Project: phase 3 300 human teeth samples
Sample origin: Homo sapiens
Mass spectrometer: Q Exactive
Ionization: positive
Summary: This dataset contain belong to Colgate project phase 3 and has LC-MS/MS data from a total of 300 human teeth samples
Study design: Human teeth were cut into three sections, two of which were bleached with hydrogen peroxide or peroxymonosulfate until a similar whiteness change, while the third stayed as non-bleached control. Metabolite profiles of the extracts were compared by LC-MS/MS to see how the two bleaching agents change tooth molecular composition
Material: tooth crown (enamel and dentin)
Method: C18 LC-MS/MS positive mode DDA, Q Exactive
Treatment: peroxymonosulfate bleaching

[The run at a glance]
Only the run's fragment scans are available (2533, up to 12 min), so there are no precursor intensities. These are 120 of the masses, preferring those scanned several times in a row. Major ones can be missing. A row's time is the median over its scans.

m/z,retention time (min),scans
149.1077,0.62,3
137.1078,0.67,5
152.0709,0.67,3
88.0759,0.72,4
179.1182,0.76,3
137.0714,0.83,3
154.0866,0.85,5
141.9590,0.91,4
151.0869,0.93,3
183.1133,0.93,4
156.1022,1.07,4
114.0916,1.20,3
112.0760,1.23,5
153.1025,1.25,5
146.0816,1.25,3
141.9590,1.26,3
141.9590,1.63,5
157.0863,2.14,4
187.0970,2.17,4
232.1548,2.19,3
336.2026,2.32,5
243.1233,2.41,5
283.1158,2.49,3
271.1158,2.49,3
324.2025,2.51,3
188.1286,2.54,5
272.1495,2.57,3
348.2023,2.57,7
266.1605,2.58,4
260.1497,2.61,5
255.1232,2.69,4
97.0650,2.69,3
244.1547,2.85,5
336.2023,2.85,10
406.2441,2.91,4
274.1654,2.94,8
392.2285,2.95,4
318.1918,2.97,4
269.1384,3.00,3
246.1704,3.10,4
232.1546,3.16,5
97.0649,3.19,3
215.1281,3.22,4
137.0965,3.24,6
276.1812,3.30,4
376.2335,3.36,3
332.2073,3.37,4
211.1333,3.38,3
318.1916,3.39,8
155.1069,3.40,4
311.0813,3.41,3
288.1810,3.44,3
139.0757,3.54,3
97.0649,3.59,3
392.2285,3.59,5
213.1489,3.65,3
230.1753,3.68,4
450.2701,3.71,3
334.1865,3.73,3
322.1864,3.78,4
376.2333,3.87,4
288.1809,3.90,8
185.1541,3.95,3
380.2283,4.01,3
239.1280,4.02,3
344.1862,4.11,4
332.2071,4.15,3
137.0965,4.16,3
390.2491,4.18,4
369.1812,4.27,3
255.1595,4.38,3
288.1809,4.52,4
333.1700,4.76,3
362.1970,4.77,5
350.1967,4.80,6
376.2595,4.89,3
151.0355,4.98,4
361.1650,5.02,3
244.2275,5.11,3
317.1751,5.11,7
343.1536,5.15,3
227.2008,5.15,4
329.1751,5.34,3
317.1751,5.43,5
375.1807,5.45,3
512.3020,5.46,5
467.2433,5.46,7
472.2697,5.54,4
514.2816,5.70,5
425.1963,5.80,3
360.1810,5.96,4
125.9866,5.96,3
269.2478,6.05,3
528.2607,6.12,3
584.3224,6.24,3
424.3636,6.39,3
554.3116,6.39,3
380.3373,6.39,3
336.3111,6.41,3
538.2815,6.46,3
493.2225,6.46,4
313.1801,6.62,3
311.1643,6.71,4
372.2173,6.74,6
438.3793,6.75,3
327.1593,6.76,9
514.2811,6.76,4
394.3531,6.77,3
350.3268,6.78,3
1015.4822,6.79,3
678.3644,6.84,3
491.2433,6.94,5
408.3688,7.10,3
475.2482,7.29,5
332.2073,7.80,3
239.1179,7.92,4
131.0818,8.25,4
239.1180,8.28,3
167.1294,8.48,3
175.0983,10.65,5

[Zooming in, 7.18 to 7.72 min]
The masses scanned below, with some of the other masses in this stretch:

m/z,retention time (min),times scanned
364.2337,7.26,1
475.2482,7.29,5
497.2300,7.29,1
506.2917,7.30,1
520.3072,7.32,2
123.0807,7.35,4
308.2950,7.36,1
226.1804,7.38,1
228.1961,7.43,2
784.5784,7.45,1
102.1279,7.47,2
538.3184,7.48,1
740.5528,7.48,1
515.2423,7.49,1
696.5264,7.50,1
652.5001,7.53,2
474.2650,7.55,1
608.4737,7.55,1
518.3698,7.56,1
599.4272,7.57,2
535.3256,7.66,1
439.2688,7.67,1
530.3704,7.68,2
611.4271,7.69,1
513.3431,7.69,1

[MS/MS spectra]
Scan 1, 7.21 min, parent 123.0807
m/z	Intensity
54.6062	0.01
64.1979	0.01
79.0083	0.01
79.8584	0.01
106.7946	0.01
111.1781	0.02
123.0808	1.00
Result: The ion is C8H11O+. A better scan would help confirm this.

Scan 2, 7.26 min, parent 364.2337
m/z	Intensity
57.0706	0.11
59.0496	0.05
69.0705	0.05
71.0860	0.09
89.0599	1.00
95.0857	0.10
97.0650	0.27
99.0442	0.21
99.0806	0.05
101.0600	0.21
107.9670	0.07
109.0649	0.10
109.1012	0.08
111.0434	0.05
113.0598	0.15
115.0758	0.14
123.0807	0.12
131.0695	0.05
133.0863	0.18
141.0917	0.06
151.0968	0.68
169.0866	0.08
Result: Tentative composition C17H34NO7+.
Peak formulas, by exact mass: 169.0866 C9H13O3+; 151.0968 C6H15O4+; 141.0917 C8H13O2+; 133.0863 C6H13O3+; 115.0758 C6H11O2+; 113.0598 C6H9O2+; 111.0434 C6H7O2+; 109.1012 C8H13+; 109.0649 C7H9O+; 101.0600 C5H9O2+; 99.0806 C6H11O+; 99.0442 C5H7O2+; 97.0650 C6H9O+; 95.0857 C7H11+; 89.0599 C4H9O2+; 71.0860 C5H11+; 69.0705 C5H9+; 59.0496 C3H7O+; 57.0706 C4H9+

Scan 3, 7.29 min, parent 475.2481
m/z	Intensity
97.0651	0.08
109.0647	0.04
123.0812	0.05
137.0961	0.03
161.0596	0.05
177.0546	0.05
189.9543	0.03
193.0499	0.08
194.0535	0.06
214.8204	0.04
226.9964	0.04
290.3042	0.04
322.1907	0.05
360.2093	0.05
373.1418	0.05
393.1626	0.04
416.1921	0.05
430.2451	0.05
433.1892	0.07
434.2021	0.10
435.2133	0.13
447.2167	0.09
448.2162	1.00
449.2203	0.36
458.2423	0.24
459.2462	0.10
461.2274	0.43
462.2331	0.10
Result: Small ions: 97.0651 C6H9O+. No confident formula. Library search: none.

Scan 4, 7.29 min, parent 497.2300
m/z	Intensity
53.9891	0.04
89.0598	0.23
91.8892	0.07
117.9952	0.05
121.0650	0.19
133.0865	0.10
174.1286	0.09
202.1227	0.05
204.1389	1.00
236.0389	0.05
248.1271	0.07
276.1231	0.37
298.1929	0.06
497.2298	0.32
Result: Small ions: 174.1286 C12H16N+, 133.0865 C6H13O3+, 121.0650 C8H9O+, 89.0598 C4H9O2+. Possible markers: 89.0598 (polyethylene glycol unit). Tentative formulas, best first: C27H33N2O7+ 0.18. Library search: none.

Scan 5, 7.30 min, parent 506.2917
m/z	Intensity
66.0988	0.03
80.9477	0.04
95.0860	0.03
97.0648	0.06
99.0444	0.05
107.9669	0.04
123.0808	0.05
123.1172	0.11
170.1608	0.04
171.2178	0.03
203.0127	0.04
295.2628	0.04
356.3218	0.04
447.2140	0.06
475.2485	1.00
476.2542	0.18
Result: Small ions: 123.1172 C9H15+, 97.0648 C6H9O+. Tentative formulas, best first: C31H40NO5+ 0.39. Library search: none.

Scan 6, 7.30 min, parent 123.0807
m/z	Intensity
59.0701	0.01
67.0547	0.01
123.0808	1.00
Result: The ion is C8H11O+. A better scan would help confirm this.
Peak formulas, by exact mass: 67.0547 C5H7+ (C3H4O lost)

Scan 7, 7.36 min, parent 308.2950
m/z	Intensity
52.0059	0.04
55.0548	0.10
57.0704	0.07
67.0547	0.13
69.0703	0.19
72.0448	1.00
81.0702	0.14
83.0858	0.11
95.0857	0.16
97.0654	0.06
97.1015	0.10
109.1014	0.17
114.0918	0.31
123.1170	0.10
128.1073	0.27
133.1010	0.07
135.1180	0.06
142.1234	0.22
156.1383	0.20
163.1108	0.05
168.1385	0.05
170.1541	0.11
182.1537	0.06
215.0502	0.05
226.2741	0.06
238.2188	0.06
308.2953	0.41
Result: Tentatively the lipid FA 18:2 amide of dimethylamine (C20H37NO, [M+H]+).
Peak formulas, by exact mass: 308.2953 precursor; 182.1537 C11H20NO+ (C9H18 lost); 170.1541 C10H20NO+ (C10H18 lost); 168.1385 C10H18NO+ (C10H20 lost); 156.1383 C9H18NO+ (C11H20 lost); 142.1234 C8H16NO+ (C12H22 lost); 135.1180 C10H15+ (C10H23NO lost); 133.1010 C10H13+; 128.1073 C7H14NO+ (C13H24 lost); 123.1170 C9H15+ (C11H23NO lost); 114.0918 C6H12NO+ (C14H26 lost); 109.1014 C8H13+ (C12H25NO lost); 97.1015 C7H13+; 97.0654 C6H9O+; 95.0857 C7H11+; 83.0858 C6H11+; 81.0702 C6H9+; 72.0448 C3H6NO+; 69.0703 C5H9+; 67.0547 C5H7+; 57.0704 C4H9+; 55.0548 C4H7+

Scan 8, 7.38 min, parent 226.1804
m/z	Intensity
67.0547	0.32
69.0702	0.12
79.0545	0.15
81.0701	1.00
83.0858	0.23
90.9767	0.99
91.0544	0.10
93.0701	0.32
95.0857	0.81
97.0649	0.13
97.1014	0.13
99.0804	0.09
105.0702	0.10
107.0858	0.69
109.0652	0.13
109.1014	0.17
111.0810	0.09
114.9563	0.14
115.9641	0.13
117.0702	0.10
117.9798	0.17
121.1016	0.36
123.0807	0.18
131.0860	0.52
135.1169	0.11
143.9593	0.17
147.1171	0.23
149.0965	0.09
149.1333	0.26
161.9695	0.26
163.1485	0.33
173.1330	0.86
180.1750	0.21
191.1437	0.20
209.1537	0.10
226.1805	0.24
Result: The ion is C13H24NO2+. A better scan would help confirm this.
Peak formulas, by exact mass: 226.1805 precursor; 209.1537 C13H21O2+ (NH3 lost); 191.1437 C13H19O+ (H2O + NH3 lost); 180.1750 C12H22N+ (CH2O2 lost); 173.1330 C13H17+ (2 H2O + NH3 lost); 163.1485 C12H19+ (CH5NO2 lost); 149.1333 C11H17+ (C2H7NO2 lost); 149.0965 C10H13O+; 147.1171 C11H15+; 135.1169 C10H15+ (C3H9NO2 lost); 131.0860 C10H11+; 121.1016 C9H13+ (C4H11NO2 lost); 117.0702 C9H9+; 111.0810 C7H11O+ (C6H13NO lost); 109.1014 C8H13+ (C5H11NO2 lost); 109.0652 C7H9O+ (C6H15NO lost); 107.0858 C8H11+ (C5H13NO2 lost); 105.0702 C8H9+; 99.0804 C6H11O+ (C7H13NO lost); 97.1014 C7H13+ (C6H11NO2 lost); 97.0649 C6H9O+ (C7H15NO lost); 95.0857 C7H11+ (C6H13NO2 lost); 93.0701 C7H9+ (C6H15NO2 lost); 91.0544 C7H7+; 83.0858 C6H11+ (C7H13NO2 lost); 81.0701 C6H9+ (C7H15NO2 lost); 79.0545 C6H7+ (C7H17NO2 lost); 69.0702 C5H9+ (C8H15NO2 lost); 67.0547 C5H7+ (C8H17NO2 lost)

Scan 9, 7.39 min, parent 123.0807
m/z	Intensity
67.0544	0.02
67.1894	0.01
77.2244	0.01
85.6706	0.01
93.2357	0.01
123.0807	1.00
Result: The ion is C8H11O+. A better scan would help confirm this.

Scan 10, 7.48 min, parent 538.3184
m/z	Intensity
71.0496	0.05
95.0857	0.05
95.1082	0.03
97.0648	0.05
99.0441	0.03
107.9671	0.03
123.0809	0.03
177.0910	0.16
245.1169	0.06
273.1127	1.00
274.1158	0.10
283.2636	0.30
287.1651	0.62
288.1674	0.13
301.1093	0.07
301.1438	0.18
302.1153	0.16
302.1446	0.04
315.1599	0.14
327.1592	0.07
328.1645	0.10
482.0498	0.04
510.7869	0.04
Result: Small ions: 97.0648 C6H9O+, 71.0496 C4H7O+. No confident formula. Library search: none.

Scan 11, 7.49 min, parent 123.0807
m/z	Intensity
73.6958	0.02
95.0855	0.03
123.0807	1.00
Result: Ion C8H11O+, likely [M+H]+ of C8H10O; structure open. A better scan would help confirm this.
Peak formulas, by exact mass: 95.0855 C7H11+ (CO lost)
Possible structures for C8H10O [M+H]+ (probability): 2,6-Xylenol, Cc1cccc(C)c1O (0.13); 2,3-dimethylphenol, Cc1cccc(O)c1C (0.04); 2,4-dimethylphenol, Cc1ccc(O)c(C)c1 (0.04); 3,4-Xylenol, Cc1ccc(O)cc1C (0.04); 2-Methylbenzyl alcohol, Cc1ccccc1CO (0.04); none of these (0.71)

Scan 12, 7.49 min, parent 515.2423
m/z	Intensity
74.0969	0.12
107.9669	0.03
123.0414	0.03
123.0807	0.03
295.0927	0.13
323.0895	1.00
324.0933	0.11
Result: Tentative composition C30H36NaO6+. Another ion of the same compound would help confirm this.
Peak formulas, by exact mass: 323.0895 C17H16NaO5+ (C13H20O lost)

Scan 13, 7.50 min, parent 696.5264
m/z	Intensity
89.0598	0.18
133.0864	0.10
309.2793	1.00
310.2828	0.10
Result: Tentatively CCCCCCCCC=CCCCCCCCC(=O)OCCOCCOCCOCCOCCOCCOCCOCCOCCO or a related isomer (C36H70O11, [M+NH4]+). Class: Fatty Acyls.
Peak formulas, by exact mass: 309.2793 C20H37O2+; 133.0864 C6H13O3+; 89.0598 C4H9O2+

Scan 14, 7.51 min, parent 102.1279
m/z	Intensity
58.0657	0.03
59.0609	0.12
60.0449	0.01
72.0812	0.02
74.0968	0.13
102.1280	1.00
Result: [M+H]+ of C6H15N; best candidate, uncertain: Triethylamine, CCN(CC)CC. Class: Organonitrogen compounds.
Peak formulas, by exact mass: 102.1280 precursor; 74.0968 C4H12N+ (C2H4 lost); 72.0812 C4H10N+ (C2H6 lost); 58.0657 C3H8N+ (C3H8 lost)
Possible structures for C6H15N [M+H]+ (probability): Triethylamine, CCN(CC)CC (0.61); hexylamine, CCCCCCN (0.03); none of these (0.36)

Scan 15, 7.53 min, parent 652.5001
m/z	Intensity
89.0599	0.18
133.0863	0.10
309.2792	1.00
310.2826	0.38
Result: Tentatively CCCCCCCCC=CCCCCCCCC(=O)OCCOCCOCCOCCOCCOCCOCCOCCO or a related isomer (C34H66O10, [M+NH4]+). Class: Fatty Acyls.
Peak formulas, by exact mass: 309.2792 C20H37O2+

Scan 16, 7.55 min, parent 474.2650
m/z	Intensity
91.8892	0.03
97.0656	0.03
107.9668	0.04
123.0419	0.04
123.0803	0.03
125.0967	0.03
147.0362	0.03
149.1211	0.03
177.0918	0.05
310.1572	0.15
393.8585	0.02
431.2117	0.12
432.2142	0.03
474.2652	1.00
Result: Small ions: 125.0967 C8H13O+, 97.0656 C6H9O+. No confident formula. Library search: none.

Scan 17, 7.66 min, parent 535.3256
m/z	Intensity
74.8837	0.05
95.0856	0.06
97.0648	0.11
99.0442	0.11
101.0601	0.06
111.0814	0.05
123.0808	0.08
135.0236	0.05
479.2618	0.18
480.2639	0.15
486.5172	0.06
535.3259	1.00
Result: Tentative composition C28H48NaO8+. A better scan would help confirm this.
Peak formulas, by exact mass: 535.3259 precursor; 479.2618 C24H40NaO8+ (C4H8 lost); 111.0814 C7H11O+; 101.0601 C5H9O2+; 99.0442 C5H7O2+; 97.0648 C6H9O+; 95.0856 C7H11+

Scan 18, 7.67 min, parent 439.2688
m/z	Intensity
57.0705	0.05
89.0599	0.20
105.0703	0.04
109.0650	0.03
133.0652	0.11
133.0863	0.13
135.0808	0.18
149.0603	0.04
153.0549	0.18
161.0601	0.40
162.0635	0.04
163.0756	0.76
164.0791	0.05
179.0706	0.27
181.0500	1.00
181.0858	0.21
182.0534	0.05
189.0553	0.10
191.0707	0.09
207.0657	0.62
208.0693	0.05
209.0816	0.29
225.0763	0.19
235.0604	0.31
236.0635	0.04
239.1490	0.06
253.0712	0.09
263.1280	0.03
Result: Tentative formulas, best first: C24H39O7+ 0.56. If C24H39O7+: assigned product ions: 253.0712 C12H13O6+, 239.1490 C10H23O6+, 235.0604 C12H11O5+, 225.0763 C11H13O5+, 209.0816 C11H13O4+, 207.0657 C11H11O4+, 191.0707 C11H11O3+, 189.0553 C11H9O3+, 181.0858 C10H13O3+, 181.0500 C9H9O4+, 179.0706 C10H11O3+, 163.0756 C10H11O2+, 161.0601 C10H9O2+, 153.0549 C8H9O3+, 135.0808 C9H11O+, 133.0652 C9H9O+, 57.0705 C4H9+. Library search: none.

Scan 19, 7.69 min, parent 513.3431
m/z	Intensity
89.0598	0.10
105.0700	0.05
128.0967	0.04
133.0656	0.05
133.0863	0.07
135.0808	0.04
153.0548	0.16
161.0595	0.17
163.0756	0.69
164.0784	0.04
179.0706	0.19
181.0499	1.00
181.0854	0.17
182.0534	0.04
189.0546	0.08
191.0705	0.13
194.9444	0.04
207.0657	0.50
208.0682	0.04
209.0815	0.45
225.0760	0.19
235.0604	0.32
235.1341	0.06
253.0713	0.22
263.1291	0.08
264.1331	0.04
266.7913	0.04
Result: The ion is C28H49O8+.
Peak formulas, by exact mass: 263.1291 C15H19O4+; 253.0713 C12H13O6+; 235.1341 C14H19O3+; 235.0604 C12H11O5+; 225.0760 C11H13O5+; 209.0815 C11H13O4+; 207.0657 C11H11O4+; 191.0705 C11H11O3+; 189.0546 C11H9O3+; 181.0499 C9H9O4+; 179.0706 C10H11O3+; 163.0756 C10H11O2+; 161.0595 C10H9O2+; 153.0548 C8H9O3+; 135.0808 C9H11O+; 133.0656 C9H9O+; 105.0700 C8H9+

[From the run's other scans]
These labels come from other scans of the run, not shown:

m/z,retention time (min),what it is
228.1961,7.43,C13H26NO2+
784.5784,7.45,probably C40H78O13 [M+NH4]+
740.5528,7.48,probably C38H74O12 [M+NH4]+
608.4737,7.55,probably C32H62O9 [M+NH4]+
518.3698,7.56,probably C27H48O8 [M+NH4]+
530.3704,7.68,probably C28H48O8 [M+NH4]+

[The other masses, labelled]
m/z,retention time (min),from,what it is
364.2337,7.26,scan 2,tentatively C17H34NO7+
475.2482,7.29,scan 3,no label
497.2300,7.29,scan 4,no label
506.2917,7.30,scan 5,no label
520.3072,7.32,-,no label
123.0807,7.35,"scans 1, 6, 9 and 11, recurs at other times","probably C8H10O [M+H]+ (perhaps background, or a peak's tail)"
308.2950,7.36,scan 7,"tentatively FA 18:2 amide of dimethylamine, C20H37NO [M+H]+"
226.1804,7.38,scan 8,probably C13H24NO2+
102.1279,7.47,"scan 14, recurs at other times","tentatively Triethylamine, C6H15N [M+H]+, usually a lab contaminant (perhaps background, or a peak's tail)"
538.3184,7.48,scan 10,no label
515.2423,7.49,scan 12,tentatively C30H36NaO6+
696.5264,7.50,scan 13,"tentatively CCCCCCCCC=CCCCCCCCC(=O)OCCOCCOCCOCCOCCOCCOCCOCCOCCO or an isomer, C36H70O11 [M+NH4]+, usually a lab contaminant"
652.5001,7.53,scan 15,"tentatively CCCCCCCCC=CCCCCCCCC(=O)OCCOCCOCCOCCOCCOCCOCCOCCO or an isomer, C34H66O10 [M+NH4]+, usually a lab contaminant"
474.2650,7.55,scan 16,no label
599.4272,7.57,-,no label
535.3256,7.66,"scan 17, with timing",probably [M+Na]+ of the molecule that gives 530.3704 (C28H48O8)
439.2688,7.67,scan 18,no label
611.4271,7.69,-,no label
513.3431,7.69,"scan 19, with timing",probably [M+H]+ of the molecule that gives 530.3704 (C28H48O8)

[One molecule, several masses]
- At 7.68 min, 3 masses probably come from one molecule, C28H48O8: 530.3704 [M+NH4]+, 513.3431 [M+H]+ and 535.3256 [M+Na]+.